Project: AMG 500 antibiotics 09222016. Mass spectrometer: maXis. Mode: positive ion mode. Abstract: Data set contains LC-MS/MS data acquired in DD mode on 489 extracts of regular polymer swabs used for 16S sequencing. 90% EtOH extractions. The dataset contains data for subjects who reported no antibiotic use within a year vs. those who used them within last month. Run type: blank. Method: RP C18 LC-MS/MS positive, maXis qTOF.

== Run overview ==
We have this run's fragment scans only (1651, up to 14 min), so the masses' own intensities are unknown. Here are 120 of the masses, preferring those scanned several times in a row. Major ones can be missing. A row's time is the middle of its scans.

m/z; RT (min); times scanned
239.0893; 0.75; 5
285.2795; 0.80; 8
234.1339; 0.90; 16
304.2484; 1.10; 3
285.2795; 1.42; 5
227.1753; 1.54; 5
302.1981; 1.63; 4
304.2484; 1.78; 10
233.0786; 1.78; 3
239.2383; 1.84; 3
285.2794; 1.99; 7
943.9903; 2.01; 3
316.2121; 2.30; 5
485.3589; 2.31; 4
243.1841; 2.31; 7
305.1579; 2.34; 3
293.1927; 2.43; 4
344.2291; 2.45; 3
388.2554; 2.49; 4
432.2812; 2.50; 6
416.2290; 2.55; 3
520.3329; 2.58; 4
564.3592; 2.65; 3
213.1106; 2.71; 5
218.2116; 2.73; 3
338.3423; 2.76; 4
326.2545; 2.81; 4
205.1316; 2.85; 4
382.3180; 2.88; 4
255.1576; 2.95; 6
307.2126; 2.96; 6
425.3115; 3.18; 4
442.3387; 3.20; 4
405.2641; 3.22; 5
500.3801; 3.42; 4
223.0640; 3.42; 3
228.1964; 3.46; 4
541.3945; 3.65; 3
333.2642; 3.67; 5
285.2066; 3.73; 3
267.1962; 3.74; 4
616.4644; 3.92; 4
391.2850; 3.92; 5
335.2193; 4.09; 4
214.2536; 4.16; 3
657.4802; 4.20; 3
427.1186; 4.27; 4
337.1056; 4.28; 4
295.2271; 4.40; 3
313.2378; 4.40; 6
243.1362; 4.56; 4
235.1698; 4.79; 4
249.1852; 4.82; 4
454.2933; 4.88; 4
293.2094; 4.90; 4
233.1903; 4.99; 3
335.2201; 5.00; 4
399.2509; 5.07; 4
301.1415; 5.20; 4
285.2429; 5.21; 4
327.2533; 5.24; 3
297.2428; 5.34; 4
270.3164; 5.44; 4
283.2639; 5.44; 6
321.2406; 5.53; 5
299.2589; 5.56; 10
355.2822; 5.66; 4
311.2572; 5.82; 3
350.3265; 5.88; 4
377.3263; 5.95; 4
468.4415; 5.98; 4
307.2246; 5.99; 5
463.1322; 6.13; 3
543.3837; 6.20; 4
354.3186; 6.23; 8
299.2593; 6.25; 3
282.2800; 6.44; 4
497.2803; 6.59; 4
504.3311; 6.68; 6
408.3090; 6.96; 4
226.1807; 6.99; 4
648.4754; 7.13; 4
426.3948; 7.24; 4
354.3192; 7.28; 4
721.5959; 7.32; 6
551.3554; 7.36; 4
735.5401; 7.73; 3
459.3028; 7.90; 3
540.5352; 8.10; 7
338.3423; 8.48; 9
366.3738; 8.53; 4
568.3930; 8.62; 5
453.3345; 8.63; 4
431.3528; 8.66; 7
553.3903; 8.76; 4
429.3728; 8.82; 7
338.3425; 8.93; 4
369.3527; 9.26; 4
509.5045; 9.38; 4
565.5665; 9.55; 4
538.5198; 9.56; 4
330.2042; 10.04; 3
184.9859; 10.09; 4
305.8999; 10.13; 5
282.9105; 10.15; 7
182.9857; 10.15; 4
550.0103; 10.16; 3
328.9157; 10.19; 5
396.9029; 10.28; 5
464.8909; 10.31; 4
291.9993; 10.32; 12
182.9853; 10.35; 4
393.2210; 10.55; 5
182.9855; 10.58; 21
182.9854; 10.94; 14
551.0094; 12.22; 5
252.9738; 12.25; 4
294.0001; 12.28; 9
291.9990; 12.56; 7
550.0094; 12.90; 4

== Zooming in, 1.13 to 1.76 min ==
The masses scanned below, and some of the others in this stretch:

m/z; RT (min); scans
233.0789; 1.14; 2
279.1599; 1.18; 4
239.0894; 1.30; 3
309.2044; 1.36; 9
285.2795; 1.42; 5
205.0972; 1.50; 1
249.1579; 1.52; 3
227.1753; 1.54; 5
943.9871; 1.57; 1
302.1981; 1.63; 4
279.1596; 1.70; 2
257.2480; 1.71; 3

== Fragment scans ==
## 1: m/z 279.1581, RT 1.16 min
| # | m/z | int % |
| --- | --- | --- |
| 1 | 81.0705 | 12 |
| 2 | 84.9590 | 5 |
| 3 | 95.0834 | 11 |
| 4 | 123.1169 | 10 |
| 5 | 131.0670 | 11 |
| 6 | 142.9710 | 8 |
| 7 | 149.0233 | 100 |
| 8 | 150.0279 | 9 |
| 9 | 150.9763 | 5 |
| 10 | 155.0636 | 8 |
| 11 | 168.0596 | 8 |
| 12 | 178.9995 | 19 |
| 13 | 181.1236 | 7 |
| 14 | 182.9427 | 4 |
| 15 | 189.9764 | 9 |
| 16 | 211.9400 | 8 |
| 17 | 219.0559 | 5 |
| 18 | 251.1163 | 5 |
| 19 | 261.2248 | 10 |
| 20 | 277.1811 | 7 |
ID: Likely formula C16H22O4 ([M+H]+, ion C16H23O4+). (p = 0.90).
Peaks:
- m/z 149.0233 C8H5O3+
- m/z 123.1169 C9H15+
- m/z 81.0705 C6H9+
Possible structures for C16H22O4 [M+H]+ (probability):
- 0.21 Dibutyl phthalate, CCCCOC(=O)c1ccccc1C(=O)OCCCC
- 0.03 Diisobutyl phthalate, CC(C)COC(=O)c1ccccc1C(=O)OCC(C)C
- 0.76 not listed

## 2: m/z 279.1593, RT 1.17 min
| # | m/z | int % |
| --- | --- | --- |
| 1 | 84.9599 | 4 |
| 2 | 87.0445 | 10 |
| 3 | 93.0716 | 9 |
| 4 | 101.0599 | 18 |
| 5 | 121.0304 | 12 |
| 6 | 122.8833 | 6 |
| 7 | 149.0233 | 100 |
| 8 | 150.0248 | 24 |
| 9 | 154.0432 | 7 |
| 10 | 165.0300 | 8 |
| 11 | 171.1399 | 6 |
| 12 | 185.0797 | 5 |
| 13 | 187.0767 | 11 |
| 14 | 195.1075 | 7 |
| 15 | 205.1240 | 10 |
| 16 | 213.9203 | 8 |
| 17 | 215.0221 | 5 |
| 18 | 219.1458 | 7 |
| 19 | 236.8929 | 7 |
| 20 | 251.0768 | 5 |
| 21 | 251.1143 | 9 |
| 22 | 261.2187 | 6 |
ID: Likely formula C16H22O4 ([M+H]+, ion C16H23O4+). (p = 0.91).
Peaks:
- m/z 185.0797 C9H13O4+ (C7H10 lost)
- m/z 149.0233 C8H5O3+
- m/z 101.0599 C5H9O2+
- m/z 87.0445 C4H7O2+
Possible structures for C16H22O4 [M+H]+ (probability):
- 0.32 Dibutyl phthalate, CCCCOC(=O)c1ccccc1C(=O)OCCCC
- 0.68 not listed

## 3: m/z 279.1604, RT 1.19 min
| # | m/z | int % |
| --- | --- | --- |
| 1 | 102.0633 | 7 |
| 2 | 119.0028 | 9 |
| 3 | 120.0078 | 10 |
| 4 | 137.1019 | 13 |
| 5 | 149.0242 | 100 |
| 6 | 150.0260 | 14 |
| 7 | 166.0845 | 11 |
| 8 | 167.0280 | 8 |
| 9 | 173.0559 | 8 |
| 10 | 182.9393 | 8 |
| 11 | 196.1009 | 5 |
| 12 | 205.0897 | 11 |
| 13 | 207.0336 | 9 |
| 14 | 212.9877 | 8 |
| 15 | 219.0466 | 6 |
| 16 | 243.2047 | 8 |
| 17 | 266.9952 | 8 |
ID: Likely formula C16H22O4 ([M+H]+, ion C16H23O4+). (p = 0.79).
Peaks:
- m/z 149.0242 C8H5O3+
Possible structures for C16H22O4 [M+H]+ (probability):
- 0.34 Dibutyl phthalate, CCCCOC(=O)c1ccccc1C(=O)OCCCC
- 0.05 Butyl isobutyl phthalate, CCCCOC(=O)c1ccccc1C(=O)OCC(C)C
- 0.61 not listed

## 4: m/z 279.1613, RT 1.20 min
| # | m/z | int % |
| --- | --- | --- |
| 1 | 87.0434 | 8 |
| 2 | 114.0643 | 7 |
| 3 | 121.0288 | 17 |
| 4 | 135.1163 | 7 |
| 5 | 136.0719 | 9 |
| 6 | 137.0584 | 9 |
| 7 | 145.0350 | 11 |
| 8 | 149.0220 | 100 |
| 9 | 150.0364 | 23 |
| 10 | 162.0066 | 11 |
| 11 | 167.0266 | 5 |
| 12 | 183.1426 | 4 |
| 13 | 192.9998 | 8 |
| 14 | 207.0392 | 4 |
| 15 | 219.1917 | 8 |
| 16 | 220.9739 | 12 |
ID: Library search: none. No confident formula. By mass alone: 135.1163 C10H15+, 87.0434 C4H7O2+.

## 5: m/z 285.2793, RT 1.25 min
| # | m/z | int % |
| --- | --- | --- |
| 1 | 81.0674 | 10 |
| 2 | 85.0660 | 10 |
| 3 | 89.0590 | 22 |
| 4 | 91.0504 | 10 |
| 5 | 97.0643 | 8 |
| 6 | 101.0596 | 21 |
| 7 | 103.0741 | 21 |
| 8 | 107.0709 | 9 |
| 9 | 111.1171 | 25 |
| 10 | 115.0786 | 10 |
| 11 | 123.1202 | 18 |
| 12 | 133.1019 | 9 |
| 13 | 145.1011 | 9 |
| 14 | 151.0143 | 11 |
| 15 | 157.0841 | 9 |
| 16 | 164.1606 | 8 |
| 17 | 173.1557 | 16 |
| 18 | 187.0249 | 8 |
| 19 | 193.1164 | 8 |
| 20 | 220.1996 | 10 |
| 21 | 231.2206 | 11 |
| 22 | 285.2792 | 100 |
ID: Ion formula probably C18H37O2+.

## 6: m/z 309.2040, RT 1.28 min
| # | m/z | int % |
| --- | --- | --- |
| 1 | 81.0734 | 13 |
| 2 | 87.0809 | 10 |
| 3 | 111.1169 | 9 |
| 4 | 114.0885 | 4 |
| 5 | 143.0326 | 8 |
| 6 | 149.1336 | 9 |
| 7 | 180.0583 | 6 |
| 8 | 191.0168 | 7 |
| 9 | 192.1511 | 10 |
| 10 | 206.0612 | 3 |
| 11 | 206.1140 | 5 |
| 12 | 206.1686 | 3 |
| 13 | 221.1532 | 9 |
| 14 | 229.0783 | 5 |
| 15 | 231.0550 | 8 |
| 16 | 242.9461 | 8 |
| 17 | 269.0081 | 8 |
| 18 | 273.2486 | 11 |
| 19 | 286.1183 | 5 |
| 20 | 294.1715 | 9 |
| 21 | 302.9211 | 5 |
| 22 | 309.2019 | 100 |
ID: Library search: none. No confident formula. By mass alone: 111.1169 C8H15+, 87.0809 C5H11O+.

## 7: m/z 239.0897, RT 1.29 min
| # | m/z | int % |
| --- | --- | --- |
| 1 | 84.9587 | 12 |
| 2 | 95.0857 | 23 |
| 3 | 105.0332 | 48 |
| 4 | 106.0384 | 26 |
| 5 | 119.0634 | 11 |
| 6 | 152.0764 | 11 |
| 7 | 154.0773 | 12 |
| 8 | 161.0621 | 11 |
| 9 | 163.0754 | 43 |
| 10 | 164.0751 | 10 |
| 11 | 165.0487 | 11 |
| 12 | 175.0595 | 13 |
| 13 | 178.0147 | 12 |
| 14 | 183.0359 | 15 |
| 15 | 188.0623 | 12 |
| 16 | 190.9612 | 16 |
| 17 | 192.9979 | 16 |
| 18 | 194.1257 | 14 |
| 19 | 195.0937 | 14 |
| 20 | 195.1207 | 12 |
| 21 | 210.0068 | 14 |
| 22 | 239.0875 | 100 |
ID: Ion formula probably C10H16NaO5+. This scan alone may not settle the call.

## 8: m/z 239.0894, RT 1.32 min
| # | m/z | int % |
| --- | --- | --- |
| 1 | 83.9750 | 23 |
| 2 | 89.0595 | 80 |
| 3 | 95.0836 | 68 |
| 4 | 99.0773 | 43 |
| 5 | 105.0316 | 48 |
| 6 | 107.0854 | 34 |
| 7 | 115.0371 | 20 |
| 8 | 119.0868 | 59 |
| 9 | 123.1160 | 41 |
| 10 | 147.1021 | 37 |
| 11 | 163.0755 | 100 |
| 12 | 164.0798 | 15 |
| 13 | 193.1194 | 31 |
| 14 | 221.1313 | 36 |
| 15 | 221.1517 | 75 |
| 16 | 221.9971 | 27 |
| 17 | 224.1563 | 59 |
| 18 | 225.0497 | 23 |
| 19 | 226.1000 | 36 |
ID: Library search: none. No confident formula. By mass alone: 147.1021 C7H15O3+, 107.0854 C8H11+, 89.0595 C4H9O2+. Commonly read as 89.0595 (polyethylene glycol unit), though other structures fit.

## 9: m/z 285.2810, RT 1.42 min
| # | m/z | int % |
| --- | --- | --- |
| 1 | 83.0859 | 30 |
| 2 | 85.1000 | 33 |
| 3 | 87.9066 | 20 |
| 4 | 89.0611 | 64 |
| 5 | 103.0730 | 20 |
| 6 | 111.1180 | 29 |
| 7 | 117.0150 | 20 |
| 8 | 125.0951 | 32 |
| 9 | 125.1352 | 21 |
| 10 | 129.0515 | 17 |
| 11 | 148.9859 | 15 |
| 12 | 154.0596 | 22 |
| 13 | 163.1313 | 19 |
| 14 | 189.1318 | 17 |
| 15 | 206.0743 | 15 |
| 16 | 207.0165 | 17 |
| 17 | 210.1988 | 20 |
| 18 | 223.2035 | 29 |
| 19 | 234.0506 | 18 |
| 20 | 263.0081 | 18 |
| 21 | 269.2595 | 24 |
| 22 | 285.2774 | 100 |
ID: Ion formula probably C18H37O2+. This scan alone may not settle the call. Much of the strong signal is not assigned to this ion.

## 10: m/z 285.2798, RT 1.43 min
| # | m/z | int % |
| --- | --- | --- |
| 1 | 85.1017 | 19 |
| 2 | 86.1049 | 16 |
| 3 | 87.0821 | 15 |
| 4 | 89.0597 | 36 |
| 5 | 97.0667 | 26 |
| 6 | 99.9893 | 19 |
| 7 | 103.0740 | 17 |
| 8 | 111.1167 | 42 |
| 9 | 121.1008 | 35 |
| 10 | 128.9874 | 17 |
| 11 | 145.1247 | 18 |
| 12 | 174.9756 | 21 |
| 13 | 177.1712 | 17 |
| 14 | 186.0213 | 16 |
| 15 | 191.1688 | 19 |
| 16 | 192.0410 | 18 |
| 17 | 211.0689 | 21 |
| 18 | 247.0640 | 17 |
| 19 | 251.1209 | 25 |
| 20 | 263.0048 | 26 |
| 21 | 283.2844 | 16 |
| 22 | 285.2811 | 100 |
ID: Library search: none. No confident formula. By mass alone: 111.1167 C8H15+, 89.0597 C4H9O2+, 85.1017 C6H13+. Commonly read as 89.0597 (polyethylene glycol unit), though other structures fit.

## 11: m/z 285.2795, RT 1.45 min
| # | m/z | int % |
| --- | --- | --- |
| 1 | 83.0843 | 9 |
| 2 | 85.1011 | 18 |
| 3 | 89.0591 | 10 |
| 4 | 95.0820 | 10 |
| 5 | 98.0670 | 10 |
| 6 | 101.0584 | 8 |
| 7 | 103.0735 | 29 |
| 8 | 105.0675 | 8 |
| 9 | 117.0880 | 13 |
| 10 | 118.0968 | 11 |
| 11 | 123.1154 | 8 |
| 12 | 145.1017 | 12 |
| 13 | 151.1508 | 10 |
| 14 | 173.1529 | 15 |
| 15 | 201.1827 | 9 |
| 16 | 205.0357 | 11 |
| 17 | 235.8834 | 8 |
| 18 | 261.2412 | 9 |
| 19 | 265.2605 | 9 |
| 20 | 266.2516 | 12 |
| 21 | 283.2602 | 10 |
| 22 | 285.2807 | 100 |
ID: Ion formula probably C18H37O2+.

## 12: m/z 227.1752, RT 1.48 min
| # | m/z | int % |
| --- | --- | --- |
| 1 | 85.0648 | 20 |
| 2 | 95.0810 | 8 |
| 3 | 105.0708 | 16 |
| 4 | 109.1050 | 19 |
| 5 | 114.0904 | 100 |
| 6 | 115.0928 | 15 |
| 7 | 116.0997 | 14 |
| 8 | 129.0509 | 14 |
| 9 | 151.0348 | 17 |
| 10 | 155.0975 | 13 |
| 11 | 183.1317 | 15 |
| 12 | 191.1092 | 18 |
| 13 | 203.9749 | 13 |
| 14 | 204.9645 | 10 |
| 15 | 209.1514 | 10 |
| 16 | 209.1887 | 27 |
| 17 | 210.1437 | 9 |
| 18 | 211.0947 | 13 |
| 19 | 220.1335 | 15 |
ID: Ion formula probably C12H23N2O2+. Much of the strong signal is not assigned to this ion.

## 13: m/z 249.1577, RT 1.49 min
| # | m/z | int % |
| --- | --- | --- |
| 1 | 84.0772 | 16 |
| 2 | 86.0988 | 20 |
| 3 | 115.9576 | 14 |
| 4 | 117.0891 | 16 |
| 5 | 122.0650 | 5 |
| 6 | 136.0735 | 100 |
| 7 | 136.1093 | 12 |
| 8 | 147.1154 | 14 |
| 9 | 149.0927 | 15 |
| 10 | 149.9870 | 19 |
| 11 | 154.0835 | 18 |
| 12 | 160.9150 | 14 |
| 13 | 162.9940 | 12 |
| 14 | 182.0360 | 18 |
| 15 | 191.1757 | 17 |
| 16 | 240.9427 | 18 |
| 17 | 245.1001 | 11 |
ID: Composition C12H22N2NaO2+; not identified further. This scan alone may not settle the call.

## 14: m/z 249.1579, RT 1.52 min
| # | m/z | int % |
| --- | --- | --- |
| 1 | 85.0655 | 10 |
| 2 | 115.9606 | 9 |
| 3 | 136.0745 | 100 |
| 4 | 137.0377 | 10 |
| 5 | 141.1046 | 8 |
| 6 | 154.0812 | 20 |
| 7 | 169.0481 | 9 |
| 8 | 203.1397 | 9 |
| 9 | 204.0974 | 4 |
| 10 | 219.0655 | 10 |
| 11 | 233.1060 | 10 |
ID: Composition C12H22N2NaO2+; not identified further. This scan alone may not settle the call.

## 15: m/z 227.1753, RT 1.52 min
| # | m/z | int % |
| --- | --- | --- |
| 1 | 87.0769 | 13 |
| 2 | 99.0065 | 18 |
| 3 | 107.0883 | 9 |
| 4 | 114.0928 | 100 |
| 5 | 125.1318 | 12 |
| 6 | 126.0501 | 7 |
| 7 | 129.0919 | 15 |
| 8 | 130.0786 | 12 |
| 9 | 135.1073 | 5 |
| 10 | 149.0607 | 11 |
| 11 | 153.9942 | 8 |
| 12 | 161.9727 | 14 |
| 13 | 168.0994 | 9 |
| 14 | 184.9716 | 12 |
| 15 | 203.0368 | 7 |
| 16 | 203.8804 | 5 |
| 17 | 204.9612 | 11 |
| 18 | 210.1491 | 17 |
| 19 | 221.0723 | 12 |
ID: Composition C12H23N2O2+; not identified further.

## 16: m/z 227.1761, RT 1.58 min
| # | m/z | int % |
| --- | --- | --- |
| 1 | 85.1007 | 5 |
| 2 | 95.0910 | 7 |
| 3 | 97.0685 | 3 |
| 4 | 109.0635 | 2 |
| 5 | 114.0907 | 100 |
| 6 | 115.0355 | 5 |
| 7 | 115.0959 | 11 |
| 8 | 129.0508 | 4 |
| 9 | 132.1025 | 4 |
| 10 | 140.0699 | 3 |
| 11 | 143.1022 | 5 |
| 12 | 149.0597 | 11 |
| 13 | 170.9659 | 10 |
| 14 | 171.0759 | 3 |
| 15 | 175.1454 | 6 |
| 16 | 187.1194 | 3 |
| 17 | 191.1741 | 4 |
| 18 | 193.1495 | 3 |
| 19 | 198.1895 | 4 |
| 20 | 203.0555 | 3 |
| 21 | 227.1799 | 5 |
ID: Ion formula probably C12H23N2O2+. (p = 0.73).
Peaks:
- m/z 132.1025 C6H14NO2+ (C6H9N lost)
- m/z 114.0907 C6H12NO+
- m/z 85.1007 C6H13+

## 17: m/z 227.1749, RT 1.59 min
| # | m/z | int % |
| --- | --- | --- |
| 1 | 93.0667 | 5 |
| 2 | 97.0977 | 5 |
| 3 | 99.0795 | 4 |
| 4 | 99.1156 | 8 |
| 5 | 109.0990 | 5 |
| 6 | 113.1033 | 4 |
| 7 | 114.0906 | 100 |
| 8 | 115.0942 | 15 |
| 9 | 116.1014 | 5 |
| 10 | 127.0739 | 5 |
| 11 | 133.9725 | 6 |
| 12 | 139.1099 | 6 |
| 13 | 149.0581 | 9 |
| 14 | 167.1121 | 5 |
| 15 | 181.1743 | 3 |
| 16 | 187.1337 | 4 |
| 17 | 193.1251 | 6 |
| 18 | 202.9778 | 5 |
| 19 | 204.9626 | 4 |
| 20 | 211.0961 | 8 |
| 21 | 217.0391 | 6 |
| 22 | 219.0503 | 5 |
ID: Ion formula probably C12H23N2O2+. (p = 0.78).
Peaks:
- m/z 114.0906 C6H12NO+
- m/z 93.0667 C2H9N2O2+

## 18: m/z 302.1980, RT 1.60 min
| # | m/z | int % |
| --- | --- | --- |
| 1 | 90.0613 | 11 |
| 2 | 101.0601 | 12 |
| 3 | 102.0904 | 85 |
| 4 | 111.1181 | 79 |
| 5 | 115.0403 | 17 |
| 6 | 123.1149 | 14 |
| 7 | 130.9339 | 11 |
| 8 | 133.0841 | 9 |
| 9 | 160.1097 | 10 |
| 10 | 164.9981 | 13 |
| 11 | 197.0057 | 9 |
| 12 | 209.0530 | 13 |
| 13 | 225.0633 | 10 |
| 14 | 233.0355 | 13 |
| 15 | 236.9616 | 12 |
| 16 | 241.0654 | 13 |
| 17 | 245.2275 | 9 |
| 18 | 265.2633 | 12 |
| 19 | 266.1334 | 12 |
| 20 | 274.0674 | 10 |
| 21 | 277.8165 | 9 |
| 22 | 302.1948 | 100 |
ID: Ion formula probably C15H28NO5+. This scan alone may not settle the call.

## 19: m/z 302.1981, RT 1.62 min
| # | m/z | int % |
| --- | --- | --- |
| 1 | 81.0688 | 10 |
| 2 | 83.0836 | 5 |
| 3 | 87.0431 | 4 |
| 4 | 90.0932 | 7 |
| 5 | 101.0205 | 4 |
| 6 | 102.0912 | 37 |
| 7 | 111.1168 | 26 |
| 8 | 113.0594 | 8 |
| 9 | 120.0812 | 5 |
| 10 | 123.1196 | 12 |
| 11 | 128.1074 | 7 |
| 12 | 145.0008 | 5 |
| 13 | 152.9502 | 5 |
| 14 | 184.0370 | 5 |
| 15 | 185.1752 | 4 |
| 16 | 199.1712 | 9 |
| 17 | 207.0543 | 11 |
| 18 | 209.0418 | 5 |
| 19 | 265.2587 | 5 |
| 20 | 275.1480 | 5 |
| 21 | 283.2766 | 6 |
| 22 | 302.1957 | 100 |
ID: Ion formula probably C15H28NO5+. This scan alone may not settle the call.

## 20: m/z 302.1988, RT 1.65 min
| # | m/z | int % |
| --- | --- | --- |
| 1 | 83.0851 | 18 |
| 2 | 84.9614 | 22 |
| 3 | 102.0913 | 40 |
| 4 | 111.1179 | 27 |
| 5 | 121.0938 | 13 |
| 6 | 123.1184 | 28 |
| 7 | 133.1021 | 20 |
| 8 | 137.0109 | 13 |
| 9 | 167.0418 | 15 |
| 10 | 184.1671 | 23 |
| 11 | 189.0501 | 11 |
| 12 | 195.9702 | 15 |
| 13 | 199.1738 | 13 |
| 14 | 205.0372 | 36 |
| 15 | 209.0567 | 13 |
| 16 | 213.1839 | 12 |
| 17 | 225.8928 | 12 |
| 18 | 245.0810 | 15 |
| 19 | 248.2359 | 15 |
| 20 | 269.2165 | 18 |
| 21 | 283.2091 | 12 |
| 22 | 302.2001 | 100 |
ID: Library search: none. No confident formula. By mass alone: 83.0851 C6H11+.

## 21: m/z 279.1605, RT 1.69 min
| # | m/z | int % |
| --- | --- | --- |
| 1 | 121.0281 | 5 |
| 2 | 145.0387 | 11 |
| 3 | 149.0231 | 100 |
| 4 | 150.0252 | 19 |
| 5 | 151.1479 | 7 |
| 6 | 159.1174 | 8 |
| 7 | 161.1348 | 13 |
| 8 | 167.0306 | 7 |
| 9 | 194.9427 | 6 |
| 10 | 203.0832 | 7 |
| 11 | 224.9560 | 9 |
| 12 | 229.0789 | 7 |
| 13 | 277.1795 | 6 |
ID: Likely formula C16H22O4 ([M+H]+, ion C16H23O4+). (p = 0.89). Likely class: Benzene and substituted derivatives.
Peaks:
- m/z 159.1174 C12H15+
- m/z 151.1479 C11H19+
- m/z 149.0231 C8H5O3+
- m/z 121.0281 C7H5O2+
Possible structures for C16H22O4 [M+H]+ (probability):
- 0.22 Diisobutyl phthalate, CC(C)COC(=O)c1ccccc1C(=O)OCC(C)C
- 0.03 di-sec-butyl phthalate, CCC(C)OC(=O)c1ccccc1C(=O)OC(C)CC
- 0.75 not listed

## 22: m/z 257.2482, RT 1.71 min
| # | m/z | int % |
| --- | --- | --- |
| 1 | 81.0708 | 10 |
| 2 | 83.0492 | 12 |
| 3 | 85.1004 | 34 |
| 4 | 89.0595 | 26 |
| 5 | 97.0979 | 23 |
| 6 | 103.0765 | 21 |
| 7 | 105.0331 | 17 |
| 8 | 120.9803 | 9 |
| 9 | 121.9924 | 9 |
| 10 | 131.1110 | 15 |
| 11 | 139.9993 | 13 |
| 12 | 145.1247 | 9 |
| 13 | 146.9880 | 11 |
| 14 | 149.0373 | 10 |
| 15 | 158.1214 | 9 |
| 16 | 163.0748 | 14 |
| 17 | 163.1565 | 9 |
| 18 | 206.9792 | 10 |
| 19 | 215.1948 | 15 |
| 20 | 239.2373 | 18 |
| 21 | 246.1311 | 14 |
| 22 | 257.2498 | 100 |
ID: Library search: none. No confident formula. Neutral losses: H2O to 239.2373. By mass alone: 89.0595 C4H9O2+, 85.1004 C6H13+. Commonly read as 89.0595 (polyethylene glycol unit), though other structures fit.

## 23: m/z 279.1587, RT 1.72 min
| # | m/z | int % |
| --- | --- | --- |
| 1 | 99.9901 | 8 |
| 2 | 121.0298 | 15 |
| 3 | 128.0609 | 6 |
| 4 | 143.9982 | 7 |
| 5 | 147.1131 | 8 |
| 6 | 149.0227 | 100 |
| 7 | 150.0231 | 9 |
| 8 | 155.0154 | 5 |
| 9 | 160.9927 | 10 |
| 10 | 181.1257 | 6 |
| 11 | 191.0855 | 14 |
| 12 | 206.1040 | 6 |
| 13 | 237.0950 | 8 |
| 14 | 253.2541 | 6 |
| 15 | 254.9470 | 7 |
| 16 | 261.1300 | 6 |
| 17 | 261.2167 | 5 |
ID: Likely formula C16H22O4 ([M+H]+, ion C16H23O4+). (p = 0.87).
Peaks:
- m/z 191.0855 C15H11+
- m/z 149.0227 C8H5O3+
Possible structures for C16H22O4 [M+H]+ (probability):
- 0.34 Dibutyl phthalate, CCCCOC(=O)c1ccccc1C(=O)OCCCC
- 0.04 Diisobutyl phthalate, CC(C)COC(=O)c1ccccc1C(=O)OCC(C)C
- 0.62 not listed

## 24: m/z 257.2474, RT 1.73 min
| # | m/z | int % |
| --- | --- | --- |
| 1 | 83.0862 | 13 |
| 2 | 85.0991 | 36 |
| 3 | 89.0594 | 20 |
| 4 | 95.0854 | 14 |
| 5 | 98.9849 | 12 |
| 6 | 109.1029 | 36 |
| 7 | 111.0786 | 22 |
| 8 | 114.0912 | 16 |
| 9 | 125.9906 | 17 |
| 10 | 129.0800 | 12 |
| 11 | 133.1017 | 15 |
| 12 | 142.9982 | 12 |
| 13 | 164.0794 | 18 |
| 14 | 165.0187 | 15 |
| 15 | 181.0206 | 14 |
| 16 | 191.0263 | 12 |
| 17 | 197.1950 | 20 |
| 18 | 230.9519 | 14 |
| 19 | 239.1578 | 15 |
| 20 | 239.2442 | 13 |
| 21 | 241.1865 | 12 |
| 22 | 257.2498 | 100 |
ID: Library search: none. No confident formula. By mass alone: 89.0594 C4H9O2+, 83.0862 C6H11+. Commonly read as 89.0594 (polyethylene glycol unit), though other structures fit.

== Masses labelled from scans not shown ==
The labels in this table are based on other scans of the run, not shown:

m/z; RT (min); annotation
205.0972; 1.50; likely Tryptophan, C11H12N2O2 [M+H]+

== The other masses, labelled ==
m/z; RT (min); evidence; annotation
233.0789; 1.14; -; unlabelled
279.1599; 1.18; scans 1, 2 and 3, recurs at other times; probably C16H22O4 [M+H]+ (perhaps background, or a peak's tail)
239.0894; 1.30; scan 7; tentatively C10H16NaO5+
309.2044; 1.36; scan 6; unlabelled
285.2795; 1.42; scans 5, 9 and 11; tentatively C18H37O2+
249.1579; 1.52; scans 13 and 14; probably C12H22N2NaO2+
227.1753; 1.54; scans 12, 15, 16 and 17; tentatively C12H23N2O2+ (the spectrum may be mixed)
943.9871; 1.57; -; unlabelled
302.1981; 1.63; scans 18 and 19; tentatively C15H28NO5+
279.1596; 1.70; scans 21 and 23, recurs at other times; probably C16H22O4 [M+H]+ (perhaps background, or a peak's tail)
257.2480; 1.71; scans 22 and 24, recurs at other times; unlabelled (perhaps background, or a peak's tail)